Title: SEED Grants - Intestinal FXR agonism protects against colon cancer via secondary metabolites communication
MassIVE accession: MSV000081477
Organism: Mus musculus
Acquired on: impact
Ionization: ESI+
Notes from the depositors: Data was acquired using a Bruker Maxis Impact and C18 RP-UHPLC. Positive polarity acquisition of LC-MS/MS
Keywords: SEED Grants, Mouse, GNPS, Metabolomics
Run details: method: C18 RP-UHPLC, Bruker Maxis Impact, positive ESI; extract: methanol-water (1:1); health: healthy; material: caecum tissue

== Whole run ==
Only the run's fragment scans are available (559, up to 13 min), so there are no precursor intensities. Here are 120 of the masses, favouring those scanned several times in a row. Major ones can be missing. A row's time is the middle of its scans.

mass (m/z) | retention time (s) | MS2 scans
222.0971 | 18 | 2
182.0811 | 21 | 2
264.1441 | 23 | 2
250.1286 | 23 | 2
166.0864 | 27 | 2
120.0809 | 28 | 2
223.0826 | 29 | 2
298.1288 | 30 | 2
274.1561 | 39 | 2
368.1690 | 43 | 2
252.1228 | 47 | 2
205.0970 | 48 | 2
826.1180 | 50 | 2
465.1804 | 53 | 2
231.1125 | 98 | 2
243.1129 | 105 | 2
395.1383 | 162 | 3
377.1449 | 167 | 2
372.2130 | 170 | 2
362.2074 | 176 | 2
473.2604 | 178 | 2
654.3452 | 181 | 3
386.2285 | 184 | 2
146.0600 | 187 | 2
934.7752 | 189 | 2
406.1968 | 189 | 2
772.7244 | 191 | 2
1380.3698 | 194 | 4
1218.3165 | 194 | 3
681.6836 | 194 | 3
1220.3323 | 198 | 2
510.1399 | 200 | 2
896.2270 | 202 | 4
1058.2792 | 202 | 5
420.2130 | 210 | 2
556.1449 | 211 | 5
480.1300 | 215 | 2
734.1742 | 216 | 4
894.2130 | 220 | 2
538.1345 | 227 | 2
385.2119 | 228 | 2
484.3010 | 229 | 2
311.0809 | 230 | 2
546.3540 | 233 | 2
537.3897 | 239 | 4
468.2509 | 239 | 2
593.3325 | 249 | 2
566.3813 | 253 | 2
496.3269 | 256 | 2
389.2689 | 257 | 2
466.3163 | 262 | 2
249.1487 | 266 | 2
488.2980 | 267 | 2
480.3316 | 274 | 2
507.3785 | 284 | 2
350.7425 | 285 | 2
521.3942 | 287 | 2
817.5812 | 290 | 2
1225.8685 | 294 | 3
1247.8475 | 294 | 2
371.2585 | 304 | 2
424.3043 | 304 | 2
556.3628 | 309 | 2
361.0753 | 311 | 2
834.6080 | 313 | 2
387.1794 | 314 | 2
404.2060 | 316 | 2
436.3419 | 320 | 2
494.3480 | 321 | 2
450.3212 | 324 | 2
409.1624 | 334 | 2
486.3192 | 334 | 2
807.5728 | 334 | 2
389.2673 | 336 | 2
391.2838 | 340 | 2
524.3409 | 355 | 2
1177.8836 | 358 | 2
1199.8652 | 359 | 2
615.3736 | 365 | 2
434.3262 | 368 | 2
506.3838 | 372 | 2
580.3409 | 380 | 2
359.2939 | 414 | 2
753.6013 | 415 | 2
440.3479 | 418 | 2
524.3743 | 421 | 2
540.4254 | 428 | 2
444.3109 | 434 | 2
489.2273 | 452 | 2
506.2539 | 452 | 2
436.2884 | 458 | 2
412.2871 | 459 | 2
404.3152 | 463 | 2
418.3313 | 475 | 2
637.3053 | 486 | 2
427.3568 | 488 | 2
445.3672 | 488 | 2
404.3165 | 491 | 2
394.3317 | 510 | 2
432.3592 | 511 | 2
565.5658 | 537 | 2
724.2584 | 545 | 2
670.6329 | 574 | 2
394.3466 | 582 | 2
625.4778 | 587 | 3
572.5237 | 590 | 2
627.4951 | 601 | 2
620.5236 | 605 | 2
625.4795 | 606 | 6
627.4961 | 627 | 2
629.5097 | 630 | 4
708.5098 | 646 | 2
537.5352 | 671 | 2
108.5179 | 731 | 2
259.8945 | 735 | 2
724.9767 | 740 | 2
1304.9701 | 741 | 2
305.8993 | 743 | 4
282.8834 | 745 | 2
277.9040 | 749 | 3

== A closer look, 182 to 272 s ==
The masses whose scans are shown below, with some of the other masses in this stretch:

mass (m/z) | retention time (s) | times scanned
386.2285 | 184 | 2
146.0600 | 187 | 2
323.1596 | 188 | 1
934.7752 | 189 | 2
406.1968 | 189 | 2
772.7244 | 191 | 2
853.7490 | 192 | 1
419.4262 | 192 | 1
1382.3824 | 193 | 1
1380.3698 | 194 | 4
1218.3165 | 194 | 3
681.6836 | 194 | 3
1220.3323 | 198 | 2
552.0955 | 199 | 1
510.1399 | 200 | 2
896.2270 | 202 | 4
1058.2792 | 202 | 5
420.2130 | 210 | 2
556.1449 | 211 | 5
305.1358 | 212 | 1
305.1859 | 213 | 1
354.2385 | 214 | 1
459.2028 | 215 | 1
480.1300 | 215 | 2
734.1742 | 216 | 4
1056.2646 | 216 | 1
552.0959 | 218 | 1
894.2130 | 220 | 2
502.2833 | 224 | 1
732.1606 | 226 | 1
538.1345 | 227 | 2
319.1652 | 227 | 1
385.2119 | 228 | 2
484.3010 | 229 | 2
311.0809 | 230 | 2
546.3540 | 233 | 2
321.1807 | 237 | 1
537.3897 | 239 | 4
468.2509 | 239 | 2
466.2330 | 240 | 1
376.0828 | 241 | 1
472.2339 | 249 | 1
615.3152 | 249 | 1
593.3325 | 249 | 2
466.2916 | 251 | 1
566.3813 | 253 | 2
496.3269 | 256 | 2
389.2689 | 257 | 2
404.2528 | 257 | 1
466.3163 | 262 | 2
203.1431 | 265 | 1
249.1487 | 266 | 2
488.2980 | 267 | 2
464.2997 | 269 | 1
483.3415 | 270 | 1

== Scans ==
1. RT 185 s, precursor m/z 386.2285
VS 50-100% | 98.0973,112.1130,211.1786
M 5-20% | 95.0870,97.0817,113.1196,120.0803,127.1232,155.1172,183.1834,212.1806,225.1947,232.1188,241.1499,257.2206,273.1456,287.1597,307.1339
Best ion formula, uncertain: C18H32N3O6+. This scan alone may not settle the call. Estimated probability 0.72.
Peak formulas, by exact mass:
98.0973 C6H12N+
112.1130 C7H14N+
120.0803 C8H10N+
127.1232 C7H15N2+
155.1172 C8H15N2O+
232.1188 C10H18NO5+ (loss of C8H14N2O)
287.1597 C13H23N2O5+ (loss of C5H9NO)

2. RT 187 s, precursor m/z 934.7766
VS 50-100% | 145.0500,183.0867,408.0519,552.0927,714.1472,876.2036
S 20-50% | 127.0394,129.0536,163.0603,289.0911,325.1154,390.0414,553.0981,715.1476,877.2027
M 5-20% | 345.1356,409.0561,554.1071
By mass alone: 163.0603 C6H11O5+, 127.0394 C6H7O3+.

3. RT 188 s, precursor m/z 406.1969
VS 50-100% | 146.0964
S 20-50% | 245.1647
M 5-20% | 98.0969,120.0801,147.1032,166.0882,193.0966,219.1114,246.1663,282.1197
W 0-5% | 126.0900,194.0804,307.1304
Best ion formula, uncertain: C20H28N3O6+. Estimated probability 0.62.
Peak formulas, by exact mass:
98.0969 C6H12N+
120.0801 C8H10N+
146.0964 C10H12N+
193.0966 C10H13N2O2+
245.1647 C15H21N2O+ (loss of C5H7NO5)

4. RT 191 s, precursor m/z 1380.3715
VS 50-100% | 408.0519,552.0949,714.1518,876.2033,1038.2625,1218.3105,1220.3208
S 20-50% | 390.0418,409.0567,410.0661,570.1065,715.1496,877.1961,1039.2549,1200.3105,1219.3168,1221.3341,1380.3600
Precursor loses C6H12O6 to 1200.3105.

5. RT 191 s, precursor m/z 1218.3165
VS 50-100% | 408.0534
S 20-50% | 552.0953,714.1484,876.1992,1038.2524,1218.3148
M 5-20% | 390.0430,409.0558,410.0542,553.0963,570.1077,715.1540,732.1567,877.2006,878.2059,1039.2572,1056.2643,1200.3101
Precursor loses C6H10O5 to 1056.2643, C6H12O6 to 1038.2524.

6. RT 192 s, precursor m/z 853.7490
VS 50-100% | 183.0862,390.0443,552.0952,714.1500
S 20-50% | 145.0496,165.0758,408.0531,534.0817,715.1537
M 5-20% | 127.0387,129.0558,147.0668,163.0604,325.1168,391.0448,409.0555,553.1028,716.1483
By mass alone: 165.0758 C6H13O5+, 163.0604 C6H11O5+, 147.0668 C7H7N4+, 145.0496 C6H9O4+, 127.0387 C6H7O3+.

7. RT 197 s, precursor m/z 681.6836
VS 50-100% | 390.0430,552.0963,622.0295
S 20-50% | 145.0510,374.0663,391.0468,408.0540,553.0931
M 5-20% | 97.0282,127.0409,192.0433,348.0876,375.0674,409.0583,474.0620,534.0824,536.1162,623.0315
By mass alone: 145.0510 C7H5N4+, 97.0282 C5H5O2+.

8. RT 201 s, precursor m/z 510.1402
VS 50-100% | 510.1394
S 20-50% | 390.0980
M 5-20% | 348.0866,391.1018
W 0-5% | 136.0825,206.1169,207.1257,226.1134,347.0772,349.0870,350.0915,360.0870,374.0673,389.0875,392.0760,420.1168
Likely formula C26H23NO10 ([M+H]+, ion C26H24NO10+). Estimated probability 0.77.
Peak formulas, by exact mass:
206.1169 C12H16NO2+
347.0772 C17H15O8+ (loss of C9H9NO2)
348.0866 C20H14NO5+ (loss of C6H10O5)
360.0870 C21H14NO5+ (loss of C5H10O5)
374.0673 C21H12NO6+ (loss of C5H12O4)
390.0980 C22H16NO6+ (loss of C4H8O4)
392.0760 C21H14NO7+ (loss of C5H10O3)
510.1394 precursor
Chance of each structure for C26H23NO10 [M+H]+:
O=C1OC2(c3ccc(O)cc3Oc3cc(O)ccc32)c2ccc(NC3OC(CO)C(O)C(O)C3O)cc21 (in silico) (0.18)
none of these (0.82)

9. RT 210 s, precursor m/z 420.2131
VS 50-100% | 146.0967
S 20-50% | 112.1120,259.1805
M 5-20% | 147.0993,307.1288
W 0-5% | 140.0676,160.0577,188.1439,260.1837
Best ion formula, uncertain: C21H30N3O6+. Estimated probability 0.52.
Peak formulas, by exact mass:
112.1120 C7H14N+
146.0967 C10H12N+
188.1439 C13H18N+
259.1805 C16H23N2O+ (loss of C5H7NO5)
307.1288 C15H19N2O5+ (loss of C6H11NO)

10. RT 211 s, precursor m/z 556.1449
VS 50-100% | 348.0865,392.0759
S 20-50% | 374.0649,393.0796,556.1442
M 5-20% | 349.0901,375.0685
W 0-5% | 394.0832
Ranked ion formulas (unconfirmed): C19H30N3O14S+, score 0.08.

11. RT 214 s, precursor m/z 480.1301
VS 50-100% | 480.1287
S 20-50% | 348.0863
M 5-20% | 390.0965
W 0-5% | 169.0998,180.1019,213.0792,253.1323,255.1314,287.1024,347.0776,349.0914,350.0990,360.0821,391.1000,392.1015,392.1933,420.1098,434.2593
Likely formula C25H21NO9 ([M+H]+, ion C25H22NO9+). Estimated probability 0.83.
Peak formulas, by exact mass:
180.1019 C10H14NO2+
348.0863 C20H14NO5+ (loss of C5H8O4)
390.0965 C22H16NO6+ (loss of C3H6O3)
480.1287 precursor
Chance of each structure for C25H21NO9 [M+H]+:
O=C1OC2(c3ccc(O)cc3Oc3cc(O)ccc32)c2ccc(NC3OCC(O)C(O)C3O)cc21 (in silico) (0.10)
O=C1OC2(c3ccc(O)cc3Oc3cc(O)ccc32)c2cc(NC3OCC(O)C(O)C3O)ccc21 (in silico) (0.09)
none of these (0.81)

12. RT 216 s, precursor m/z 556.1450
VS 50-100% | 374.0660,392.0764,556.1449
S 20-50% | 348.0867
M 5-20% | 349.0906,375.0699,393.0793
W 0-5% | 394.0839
Ranked ion formulas (unconfirmed): C22H31NNaO12S+, score 0.76; C19H30N3O14S+, score 0.09. Top candidate: [M+Na]+ of C22H31NO12S. Assuming C22H31NNaO12S+: peaks explained: 392.0764 C16H19NNaO7S+, 374.0660 C16H17NNaO6S+, 348.0867 C15H19NNaO5S+.

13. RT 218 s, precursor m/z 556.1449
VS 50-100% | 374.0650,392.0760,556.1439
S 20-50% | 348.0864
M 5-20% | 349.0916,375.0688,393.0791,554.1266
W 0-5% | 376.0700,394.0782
Ranked ion formulas (unconfirmed): C19H30N3O14S+, score 0.28.

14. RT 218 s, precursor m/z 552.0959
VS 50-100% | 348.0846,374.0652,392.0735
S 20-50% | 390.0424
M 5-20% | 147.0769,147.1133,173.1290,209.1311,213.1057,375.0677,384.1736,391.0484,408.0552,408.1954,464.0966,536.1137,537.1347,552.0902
Precursor loses C6H10O5 to 390.0424. By mass alone: 173.1290 C8H17N2O2+, 147.1133 C6H15N2O2+, 147.0769 C5H11N2O3+.

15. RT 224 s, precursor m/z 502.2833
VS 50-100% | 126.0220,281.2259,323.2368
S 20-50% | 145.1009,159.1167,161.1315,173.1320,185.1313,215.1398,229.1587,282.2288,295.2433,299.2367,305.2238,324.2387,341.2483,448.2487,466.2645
Likely formula C25H43NO7S ([M+H]+, ion C25H44NO7S+). Estimated probability 0.96.
Peak formulas, by exact mass:
126.0220 C2H8NO3S+
145.1009 C11H13+
159.1167 C12H15+
161.1315 C12H17+
173.1320 C13H17+
229.1587 C16H21O+
299.2367 C21H31O+
323.2368 C23H31O+
341.2483 C23H33O2+
Chance of each structure for C25H43NO7S [M+H]+:
CC(CC(=O)NCCS(=O)(=O)O)C1CCC2C3C(O)C(O)C4CC(O)CCC4(C)C3CCC12C (in silico) (0.21)
CC12CCC(O)CC1CC(O)C1C2CC(O)C2(C)C(CCCC(=O)NCCS(=O)(=O)O)CCC12 (0.05)
CC(CC(=O)NCCS(=O)(=O)O)C1CCC2C3C(O)CC4CC(O)CCC4(C)C3CC(O)C12C (0.03)
none of these (0.71)

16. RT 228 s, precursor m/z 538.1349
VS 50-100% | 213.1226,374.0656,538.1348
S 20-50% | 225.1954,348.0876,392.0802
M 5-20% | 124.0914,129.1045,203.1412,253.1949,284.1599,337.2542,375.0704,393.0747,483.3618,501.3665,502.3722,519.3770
Ranked ion formulas (unconfirmed): C19H30N3O11P2+, score 0.20.

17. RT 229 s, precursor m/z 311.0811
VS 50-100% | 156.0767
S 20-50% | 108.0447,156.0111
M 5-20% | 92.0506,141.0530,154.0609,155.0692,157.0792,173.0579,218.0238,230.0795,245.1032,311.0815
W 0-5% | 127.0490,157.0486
[M+H]+ of C12H14N4O4S, probably Sulfadimethoxine, COc1cc(NS(=O)(=O)c2ccc(N)cc2)nc(OC)n1. Estimated probability 0.78.
Peak formulas, by exact mass:
108.0447 C6H6NO+
154.0609 C6H8N3O2+ (loss of C6H7NO2S)
156.0111 C6H6NO2S+ (loss of C6H9N3O2)
156.0767 C6H10N3O2+ (loss of C6H5NO2S)
173.0579 C9H7N3O+•
218.0238 C6H8N3O4S+ (loss of C6H7N)
230.0795 C11H10N4O2+•
245.1032 C12H13N4O2+ (loss of H2O2S)
311.0815 precursor
Chance of each structure for C12H14N4O4S [M+H]+:
Sulfadimethoxine, COc1cc(NS(=O)(=O)c2ccc(N)cc2)nc(OC)n1 (0.78)
sulphamoprine, COc1cc(OC)nc(NS(=O)(=O)c2ccc(N)cc2)n1 (0.09)
Sulfadoxine, COc1ncnc(NS(=O)(=O)c2ccc(N)cc2)c1OC (0.05)
none of these (0.08)

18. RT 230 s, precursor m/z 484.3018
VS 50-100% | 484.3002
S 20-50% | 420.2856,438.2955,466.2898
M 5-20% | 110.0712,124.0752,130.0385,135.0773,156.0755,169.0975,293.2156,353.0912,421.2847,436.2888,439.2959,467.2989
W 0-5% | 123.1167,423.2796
Ranked ion formulas (unconfirmed): C24H42N3O7+, score 0.64. Top candidate: [M+H]+ of C24H41N3O7. Assuming C24H42N3O7+: assigned ions: 466.2898 C24H40N3O6+, 438.2955 C23H40N3O5+, 420.2856 C23H38N3O4+, 169.0975 C8H13N2O2+, 135.0773 C4H11N2O3+, 124.0752 C7H10NO+, 123.1167 C9H15+, 110.0712 C5H8N3+. Precursor loses CH2O2 to 438.2955, CH2O2 + H2O to 420.2856.

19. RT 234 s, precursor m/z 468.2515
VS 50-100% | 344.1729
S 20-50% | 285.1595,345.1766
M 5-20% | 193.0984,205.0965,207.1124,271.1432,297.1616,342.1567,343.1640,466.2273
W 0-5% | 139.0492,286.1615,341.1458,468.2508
Composition C31H34NO3+; not identified further. May be an in-source fragment. Some main peaks are unassigned, so the spectrum may be mixed.

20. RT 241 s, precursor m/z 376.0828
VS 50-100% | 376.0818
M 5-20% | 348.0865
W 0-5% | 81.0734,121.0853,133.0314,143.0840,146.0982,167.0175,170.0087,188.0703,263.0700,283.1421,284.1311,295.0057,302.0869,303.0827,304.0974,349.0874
Best ion formula, uncertain: C21H14NO6+. This scan alone may not settle the call.

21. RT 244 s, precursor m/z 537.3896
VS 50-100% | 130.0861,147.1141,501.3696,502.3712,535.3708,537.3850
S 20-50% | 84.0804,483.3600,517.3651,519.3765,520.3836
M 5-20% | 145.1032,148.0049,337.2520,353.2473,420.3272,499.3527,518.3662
Precursor loses 2 H2O to 501.3696. By mass alone: 130.0861 C6H12NO2+, 84.0804 C5H10N+.

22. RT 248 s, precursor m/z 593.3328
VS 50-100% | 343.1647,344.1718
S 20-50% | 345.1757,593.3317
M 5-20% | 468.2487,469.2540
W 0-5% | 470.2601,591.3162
Likely formula C33H44N4O6 ([M+H]+, ion C33H45N4O6+). Estimated probability 0.74. Likely class: Tetrapyrroles and derivatives.
Peak formulas, by exact mass:
343.1647 C19H23N2O4+
344.1718 C19H24N2O4+•
468.2487 C26H34N3O5+ (loss of C7H11NO)
593.3317 precursor
Chance of each structure for C33H44N4O6 [M+H]+:
CCC1=C(C)C(Cc2[nH]c(C=C3N=C(CC4NC(=O)C(C)C4CC)C(C)=C3CCC(=O)O)c(CCC(=O)O)c2C)NC1=O (in silico) (0.16)
none of these (0.84)

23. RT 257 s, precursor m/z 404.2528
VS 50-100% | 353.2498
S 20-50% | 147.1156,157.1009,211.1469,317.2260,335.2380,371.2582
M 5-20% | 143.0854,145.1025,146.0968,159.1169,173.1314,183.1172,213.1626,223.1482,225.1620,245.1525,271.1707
By mass alone: 159.1169 C12H15+, 157.1009 C12H13+, 146.0968 C10H12N+, 143.0854 C11H11+.

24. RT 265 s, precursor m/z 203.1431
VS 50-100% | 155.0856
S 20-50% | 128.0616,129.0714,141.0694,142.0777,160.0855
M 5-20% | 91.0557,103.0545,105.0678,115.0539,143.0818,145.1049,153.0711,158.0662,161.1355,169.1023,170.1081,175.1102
Composition C14H19O+; not identified further. May be an in-source fragment. Estimated probability 0.97.
Peak formulas, by exact mass:
103.0545 C8H7+ (loss of C6H12O)
115.0539 C9H7+ (loss of C5H12O)
128.0616 C10H8+•
141.0694 C11H9+
142.0777 C11H10+•
155.0856 C12H11+
170.1081 C13H14+•

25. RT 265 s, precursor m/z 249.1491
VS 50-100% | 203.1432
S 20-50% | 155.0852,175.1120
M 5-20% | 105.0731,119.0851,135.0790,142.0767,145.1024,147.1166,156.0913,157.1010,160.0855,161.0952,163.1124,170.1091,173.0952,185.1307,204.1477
Composition C15H21O3+; not identified further. Estimated probability 0.99.
Peak formulas, by exact mass:
119.0851 C9H11+ (loss of C6H10O3)
147.1166 C11H15+ (loss of C4H6O3)
155.0852 C12H11+
157.1010 C12H13+ (loss of C3H8O3)
161.0952 C11H13O+ (loss of C4H8O2)
163.1124 C11H15O+ (loss of C4H6O2)
170.1091 C13H14+•
173.0952 C12H13O+ (loss of C3H8O2)
175.1120 C12H15O+ (loss of C3H6O2)
203.1432 C14H19O+ (loss of CH2O2)

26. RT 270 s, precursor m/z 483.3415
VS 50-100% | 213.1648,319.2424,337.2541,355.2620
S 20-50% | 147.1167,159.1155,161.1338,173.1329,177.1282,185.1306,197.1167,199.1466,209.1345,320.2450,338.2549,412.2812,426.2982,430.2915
Best ion formula, uncertain: C26H47N2O6+.

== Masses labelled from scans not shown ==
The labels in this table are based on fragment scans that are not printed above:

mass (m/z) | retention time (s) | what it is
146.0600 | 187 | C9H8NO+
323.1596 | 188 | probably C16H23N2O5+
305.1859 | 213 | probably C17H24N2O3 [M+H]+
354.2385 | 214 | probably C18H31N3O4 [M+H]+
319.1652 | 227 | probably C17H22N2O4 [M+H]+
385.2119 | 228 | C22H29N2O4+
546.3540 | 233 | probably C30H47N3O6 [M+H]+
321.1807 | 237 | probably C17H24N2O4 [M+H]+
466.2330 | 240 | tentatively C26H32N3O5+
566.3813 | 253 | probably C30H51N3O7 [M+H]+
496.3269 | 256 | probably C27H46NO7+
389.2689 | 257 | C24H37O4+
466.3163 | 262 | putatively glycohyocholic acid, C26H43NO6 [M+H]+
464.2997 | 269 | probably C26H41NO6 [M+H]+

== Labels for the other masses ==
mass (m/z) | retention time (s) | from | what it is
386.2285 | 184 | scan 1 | tentatively C18H32N3O6+
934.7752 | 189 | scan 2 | unknown
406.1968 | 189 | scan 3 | tentatively C20H28N3O6+
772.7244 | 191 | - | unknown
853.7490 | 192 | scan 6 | unknown
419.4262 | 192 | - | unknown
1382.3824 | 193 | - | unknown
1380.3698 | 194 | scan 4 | unknown
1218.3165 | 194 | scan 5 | unknown
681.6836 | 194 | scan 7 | unknown
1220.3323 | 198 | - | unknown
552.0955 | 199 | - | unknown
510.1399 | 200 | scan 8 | probably C26H23NO10 [M+H]+
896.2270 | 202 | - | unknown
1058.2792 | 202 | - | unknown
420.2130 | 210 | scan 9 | tentatively C21H30N3O6+
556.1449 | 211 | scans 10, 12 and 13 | unknown
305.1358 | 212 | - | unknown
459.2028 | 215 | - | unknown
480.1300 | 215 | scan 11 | probably C25H21NO9 [M+H]+
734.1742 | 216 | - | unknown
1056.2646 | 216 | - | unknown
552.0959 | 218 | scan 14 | unknown
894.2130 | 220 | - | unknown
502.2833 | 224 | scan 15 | probably C25H43NO7S [M+H]+
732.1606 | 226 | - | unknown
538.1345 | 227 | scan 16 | unknown
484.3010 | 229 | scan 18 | unknown
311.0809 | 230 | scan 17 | likely Sulfadimethoxine, C12H14N4O4S [M+H]+, often an added standard
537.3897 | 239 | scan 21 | unknown
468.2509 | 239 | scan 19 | probably C31H34NO3+ (the spectrum may be mixed)
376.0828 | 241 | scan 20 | tentatively C21H14NO6+
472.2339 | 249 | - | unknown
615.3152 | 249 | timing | probably [M+Na]+ of the molecule that gives 593.3325 (C33H44N4O6)
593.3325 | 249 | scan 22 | probably C33H44N4O6 [M+H]+
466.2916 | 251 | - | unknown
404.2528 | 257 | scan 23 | unknown
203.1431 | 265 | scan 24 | probably C14H19O+
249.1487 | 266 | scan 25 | C15H21O3+
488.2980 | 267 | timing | probably [M+Na]+ of the molecule that gives 466.3163 (putatively glycohyocholic acid)
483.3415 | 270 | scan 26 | tentatively C26H47N2O6+

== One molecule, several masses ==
- At 249 s, 2 masses probably come from one molecule, C33H44N4O6: 593.3325 [M+H]+ and 615.3152 [M+Na]+.
- At 262 s, 2 masses probably come from one molecule, putatively glycohyocholic acid (C26H43NO6): 466.3163 [M+H]+ and 488.2980 [M+Na]+.